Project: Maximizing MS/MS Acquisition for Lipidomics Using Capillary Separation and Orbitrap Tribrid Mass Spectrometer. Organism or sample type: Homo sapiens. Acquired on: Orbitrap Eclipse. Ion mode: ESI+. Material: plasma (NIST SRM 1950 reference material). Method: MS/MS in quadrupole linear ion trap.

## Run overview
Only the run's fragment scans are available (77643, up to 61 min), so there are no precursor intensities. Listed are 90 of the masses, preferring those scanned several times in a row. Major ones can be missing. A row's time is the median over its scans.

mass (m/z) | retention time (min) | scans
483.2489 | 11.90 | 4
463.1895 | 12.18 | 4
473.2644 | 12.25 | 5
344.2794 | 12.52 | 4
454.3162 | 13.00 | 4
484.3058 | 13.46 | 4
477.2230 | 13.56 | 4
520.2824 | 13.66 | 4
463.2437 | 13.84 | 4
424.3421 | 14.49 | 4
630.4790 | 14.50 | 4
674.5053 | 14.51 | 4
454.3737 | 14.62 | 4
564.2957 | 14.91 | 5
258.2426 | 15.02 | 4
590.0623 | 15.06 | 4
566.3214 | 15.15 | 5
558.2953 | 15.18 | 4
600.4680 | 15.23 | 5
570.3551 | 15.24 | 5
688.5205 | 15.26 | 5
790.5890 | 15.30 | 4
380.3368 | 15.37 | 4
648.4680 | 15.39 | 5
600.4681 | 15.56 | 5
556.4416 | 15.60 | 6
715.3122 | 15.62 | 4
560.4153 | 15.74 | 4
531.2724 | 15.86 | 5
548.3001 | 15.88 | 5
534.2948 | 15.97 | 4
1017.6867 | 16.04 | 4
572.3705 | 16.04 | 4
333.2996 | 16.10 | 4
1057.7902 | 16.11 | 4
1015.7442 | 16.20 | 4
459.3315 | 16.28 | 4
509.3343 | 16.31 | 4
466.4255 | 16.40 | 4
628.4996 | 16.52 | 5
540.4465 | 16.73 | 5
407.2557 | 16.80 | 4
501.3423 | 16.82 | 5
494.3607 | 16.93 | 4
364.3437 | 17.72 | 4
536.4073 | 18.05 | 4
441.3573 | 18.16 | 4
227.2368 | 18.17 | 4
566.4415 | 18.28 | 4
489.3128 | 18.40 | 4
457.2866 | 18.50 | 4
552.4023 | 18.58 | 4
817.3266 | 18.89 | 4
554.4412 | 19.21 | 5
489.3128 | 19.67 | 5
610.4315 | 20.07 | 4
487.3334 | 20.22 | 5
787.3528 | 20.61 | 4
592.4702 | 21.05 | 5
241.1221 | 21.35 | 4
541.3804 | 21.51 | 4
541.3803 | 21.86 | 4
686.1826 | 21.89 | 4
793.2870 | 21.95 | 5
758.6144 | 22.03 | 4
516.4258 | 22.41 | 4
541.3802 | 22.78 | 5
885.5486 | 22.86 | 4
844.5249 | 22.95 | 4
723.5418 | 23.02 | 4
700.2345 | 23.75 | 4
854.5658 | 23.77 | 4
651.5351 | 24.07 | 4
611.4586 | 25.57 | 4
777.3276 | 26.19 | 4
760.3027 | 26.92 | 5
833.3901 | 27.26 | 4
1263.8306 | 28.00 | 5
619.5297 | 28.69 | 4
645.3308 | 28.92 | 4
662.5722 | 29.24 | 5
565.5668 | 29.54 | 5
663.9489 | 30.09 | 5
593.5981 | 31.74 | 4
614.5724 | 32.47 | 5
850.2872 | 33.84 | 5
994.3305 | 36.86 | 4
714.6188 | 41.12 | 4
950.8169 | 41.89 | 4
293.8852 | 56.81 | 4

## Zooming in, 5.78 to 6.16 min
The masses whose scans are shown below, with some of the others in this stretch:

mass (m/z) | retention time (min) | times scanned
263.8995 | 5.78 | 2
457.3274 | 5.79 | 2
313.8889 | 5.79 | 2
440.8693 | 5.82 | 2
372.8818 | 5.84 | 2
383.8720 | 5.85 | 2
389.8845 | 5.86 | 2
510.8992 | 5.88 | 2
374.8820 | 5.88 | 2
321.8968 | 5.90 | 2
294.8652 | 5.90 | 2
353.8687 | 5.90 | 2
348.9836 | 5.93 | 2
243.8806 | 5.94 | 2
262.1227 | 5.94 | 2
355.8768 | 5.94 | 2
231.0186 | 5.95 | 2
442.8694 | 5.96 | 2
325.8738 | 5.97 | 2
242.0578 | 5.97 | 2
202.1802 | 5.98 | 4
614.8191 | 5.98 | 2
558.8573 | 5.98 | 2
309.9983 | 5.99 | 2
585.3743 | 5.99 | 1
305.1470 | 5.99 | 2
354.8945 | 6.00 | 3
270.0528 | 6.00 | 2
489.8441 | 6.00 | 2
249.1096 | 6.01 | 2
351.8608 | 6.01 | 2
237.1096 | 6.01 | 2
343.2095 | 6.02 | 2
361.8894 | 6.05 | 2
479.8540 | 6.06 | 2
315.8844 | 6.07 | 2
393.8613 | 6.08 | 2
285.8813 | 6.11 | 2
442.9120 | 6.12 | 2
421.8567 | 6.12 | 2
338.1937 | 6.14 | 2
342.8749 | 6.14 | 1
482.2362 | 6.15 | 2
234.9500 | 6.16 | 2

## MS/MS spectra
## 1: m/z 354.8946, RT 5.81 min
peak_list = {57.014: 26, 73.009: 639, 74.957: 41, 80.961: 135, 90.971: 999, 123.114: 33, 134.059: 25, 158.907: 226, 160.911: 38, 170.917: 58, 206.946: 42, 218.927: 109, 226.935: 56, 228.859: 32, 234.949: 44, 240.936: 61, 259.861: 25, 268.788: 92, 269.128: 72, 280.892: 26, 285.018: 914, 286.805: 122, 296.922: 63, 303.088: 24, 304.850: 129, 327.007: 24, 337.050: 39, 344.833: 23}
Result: Reads as inorganic or metal-containing ion. This scan alone may not settle the call.

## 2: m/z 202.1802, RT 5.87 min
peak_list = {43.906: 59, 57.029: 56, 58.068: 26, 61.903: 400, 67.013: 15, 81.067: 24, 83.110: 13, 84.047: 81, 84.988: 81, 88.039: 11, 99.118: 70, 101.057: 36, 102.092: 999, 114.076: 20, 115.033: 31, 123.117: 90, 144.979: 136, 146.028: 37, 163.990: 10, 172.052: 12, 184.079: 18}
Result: C11H24NO2+; most likely C11H23NO2 as [M+H]+. No structure assigned.
Ranked candidates for C11H23NO2 [M+H]+: 4-Hydroxy-1-(2-hydroxyethyl)-2,2,6,6-tetramethylpiperidine, CC1(C)CC(O)CC(C)(C)N1CCO (0.41) | something else (0.59)
Peak assignments: 123.117 = C9H15+ | 102.092 = C5H12NO+

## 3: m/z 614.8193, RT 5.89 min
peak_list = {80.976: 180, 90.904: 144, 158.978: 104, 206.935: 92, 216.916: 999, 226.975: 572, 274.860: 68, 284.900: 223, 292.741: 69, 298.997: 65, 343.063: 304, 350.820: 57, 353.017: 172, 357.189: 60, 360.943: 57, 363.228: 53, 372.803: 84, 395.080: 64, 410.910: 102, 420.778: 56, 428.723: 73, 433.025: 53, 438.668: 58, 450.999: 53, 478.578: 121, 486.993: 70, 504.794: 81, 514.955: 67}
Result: Reads as inorganic or metal-containing ion.

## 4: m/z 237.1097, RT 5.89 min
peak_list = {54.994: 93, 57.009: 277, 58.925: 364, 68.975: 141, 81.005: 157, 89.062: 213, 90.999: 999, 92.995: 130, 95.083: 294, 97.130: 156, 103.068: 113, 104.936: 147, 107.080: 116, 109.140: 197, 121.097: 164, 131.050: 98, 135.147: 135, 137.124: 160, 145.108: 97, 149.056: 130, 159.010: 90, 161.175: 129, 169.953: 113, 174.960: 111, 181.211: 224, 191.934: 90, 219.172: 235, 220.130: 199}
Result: Unassigned.

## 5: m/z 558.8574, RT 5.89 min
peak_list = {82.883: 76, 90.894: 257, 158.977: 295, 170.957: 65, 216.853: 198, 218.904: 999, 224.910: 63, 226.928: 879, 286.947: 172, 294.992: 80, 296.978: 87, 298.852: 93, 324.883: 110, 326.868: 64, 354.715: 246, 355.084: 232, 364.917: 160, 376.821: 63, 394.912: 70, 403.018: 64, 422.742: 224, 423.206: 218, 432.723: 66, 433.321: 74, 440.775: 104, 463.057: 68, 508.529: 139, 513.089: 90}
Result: Reads as inorganic or metal-containing ion.

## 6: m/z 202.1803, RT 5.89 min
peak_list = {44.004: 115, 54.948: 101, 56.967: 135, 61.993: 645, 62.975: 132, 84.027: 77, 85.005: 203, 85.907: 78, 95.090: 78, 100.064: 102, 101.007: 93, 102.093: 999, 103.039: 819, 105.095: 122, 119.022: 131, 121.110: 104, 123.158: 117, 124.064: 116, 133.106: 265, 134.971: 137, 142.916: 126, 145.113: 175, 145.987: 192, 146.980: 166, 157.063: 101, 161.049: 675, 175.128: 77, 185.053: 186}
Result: Best ion formula, uncertain: C11H24NO2+. Some main peaks are unassigned, so the spectrum may be mixed.

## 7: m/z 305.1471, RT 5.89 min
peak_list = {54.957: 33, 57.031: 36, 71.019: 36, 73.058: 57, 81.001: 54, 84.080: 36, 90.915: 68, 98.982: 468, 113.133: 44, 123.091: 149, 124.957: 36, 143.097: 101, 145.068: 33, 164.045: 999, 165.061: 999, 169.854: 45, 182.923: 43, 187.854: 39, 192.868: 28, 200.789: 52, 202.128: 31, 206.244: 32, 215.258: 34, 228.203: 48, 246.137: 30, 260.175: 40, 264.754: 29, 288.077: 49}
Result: The ion is C14H22N2NaO4+. This scan alone may not settle the call. Some main peaks are unassigned, so the spectrum may be mixed.

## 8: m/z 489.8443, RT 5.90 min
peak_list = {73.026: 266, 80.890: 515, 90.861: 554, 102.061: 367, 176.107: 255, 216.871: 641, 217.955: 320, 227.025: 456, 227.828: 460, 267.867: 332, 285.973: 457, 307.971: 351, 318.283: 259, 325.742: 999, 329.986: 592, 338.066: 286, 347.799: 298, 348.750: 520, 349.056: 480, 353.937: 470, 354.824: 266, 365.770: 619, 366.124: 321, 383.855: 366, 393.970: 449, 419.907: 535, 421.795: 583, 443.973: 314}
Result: Reads as inorganic or metal-containing ion.

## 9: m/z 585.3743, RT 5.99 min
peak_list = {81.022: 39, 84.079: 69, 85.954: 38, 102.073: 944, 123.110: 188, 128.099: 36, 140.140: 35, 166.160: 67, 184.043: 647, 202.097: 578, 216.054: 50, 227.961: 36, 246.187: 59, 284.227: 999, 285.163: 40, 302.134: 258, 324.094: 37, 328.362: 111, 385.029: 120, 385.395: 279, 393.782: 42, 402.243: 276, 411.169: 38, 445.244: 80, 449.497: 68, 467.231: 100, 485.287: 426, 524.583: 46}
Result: Best ion formula, uncertain: C30H53N2O9+. This scan alone may not settle the call.

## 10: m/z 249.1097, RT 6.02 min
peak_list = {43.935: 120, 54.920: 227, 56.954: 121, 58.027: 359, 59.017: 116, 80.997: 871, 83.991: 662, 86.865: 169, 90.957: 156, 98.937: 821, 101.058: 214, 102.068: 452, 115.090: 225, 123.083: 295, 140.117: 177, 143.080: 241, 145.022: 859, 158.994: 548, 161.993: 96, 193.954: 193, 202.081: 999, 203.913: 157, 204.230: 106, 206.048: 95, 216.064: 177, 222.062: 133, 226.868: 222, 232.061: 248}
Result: Best ion formula, uncertain: C12H18NaO4+. Some main peaks are unassigned, so the spectrum may be mixed.

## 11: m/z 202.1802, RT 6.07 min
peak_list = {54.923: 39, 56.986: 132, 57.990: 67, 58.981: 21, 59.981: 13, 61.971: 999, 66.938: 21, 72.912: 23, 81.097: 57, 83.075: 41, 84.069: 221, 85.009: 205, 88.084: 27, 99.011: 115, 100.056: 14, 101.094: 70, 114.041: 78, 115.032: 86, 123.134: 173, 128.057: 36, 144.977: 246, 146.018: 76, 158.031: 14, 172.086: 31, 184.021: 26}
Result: Best ion formula, uncertain: C11H24NO2+.

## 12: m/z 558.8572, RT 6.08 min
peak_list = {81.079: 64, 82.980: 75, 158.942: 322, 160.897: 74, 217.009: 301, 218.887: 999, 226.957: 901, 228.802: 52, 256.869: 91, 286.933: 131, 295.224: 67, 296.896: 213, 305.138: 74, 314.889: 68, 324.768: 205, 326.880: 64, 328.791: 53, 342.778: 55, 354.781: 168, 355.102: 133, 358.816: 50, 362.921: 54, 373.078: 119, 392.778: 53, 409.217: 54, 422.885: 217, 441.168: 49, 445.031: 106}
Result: Reads as inorganic or metal-containing ion.

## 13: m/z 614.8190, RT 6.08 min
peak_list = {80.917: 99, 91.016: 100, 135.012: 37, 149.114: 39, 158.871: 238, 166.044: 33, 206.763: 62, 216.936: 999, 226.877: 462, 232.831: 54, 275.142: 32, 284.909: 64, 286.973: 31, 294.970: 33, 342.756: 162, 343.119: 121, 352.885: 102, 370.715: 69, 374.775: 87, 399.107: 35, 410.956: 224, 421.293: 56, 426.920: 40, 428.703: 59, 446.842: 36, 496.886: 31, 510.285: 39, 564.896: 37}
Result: Reads as inorganic or metal-containing ion.

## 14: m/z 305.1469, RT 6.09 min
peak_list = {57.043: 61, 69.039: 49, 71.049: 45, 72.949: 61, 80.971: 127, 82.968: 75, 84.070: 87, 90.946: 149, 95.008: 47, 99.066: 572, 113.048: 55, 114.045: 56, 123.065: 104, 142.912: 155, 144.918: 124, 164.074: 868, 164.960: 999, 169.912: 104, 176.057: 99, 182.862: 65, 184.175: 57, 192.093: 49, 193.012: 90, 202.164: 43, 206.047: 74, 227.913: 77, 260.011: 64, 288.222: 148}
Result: The ion is C14H22N2NaO4+. This scan alone may not settle the call. Some main peaks are unassigned, so the spectrum may be mixed.

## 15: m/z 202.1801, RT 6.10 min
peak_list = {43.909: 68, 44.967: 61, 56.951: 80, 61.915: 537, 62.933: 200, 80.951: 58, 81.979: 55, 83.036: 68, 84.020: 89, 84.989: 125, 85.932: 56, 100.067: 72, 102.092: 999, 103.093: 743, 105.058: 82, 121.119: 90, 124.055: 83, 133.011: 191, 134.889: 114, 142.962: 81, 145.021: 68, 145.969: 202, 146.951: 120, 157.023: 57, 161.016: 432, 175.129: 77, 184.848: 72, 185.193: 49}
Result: Best ion formula, uncertain: C11H24NO2+. Some main peaks are unassigned, so the spectrum may be mixed.

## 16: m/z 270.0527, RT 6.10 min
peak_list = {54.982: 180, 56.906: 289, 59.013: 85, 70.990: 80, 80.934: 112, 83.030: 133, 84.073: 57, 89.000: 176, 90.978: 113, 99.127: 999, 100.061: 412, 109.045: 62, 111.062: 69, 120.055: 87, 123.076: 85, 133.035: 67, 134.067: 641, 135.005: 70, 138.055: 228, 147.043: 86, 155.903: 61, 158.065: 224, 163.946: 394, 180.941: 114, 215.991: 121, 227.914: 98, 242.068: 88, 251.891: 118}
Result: Not annotated.

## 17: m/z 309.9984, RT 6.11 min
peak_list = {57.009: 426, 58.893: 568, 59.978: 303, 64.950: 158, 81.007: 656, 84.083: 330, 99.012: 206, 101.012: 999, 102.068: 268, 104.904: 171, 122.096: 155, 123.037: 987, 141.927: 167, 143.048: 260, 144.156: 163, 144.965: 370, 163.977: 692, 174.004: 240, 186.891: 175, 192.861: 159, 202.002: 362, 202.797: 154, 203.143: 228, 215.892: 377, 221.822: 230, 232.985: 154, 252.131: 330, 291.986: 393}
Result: Neutral losses: H2O to 291.986.

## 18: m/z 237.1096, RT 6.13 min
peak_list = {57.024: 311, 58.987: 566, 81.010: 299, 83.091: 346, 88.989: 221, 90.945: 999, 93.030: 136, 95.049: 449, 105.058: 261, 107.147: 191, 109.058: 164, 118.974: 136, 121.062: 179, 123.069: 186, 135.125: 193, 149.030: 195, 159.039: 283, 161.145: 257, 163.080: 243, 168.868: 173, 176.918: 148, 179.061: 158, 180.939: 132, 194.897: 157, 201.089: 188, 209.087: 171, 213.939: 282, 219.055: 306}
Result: Neutral losses: 2 H2O to 201.089.

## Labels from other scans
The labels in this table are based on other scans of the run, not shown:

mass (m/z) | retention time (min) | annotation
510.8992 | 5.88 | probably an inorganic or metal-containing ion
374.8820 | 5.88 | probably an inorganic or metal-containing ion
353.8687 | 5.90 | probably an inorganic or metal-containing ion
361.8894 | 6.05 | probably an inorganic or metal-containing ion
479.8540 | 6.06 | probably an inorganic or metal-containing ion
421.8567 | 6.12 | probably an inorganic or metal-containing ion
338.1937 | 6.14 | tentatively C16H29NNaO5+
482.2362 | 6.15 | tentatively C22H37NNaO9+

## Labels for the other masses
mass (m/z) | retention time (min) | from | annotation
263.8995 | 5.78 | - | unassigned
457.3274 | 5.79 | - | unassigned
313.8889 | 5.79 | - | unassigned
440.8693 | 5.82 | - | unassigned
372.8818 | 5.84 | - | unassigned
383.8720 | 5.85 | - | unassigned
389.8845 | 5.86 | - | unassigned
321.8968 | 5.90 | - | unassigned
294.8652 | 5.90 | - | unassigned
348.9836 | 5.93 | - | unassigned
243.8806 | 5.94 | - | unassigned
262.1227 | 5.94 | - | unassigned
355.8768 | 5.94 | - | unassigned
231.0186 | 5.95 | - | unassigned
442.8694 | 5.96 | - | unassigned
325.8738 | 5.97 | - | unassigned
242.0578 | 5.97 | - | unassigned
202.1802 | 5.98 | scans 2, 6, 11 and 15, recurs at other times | probably C11H23NO2 [M+H]+ (perhaps background, or a peak's tail)
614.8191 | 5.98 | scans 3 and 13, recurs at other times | probably an inorganic or metal-containing ion (perhaps background, or a peak's tail)
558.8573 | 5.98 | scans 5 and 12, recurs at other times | probably an inorganic or metal-containing ion (perhaps background, or a peak's tail)
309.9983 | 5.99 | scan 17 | unassigned
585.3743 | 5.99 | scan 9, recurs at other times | tentatively C30H53N2O9+ (perhaps background, or a peak's tail)
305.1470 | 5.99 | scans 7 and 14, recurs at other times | probably C14H22N2NaO4+ (the spectrum may be mixed) (perhaps background, or a peak's tail)
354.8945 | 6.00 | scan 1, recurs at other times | probably an inorganic or metal-containing ion (perhaps background, or a peak's tail)
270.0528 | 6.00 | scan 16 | unassigned
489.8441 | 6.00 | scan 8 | probably an inorganic or metal-containing ion
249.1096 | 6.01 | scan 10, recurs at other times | tentatively C12H18NaO4+ (the spectrum may be mixed) (perhaps background, or a peak's tail)
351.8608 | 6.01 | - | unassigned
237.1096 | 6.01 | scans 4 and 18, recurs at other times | unassigned (perhaps background, or a peak's tail)
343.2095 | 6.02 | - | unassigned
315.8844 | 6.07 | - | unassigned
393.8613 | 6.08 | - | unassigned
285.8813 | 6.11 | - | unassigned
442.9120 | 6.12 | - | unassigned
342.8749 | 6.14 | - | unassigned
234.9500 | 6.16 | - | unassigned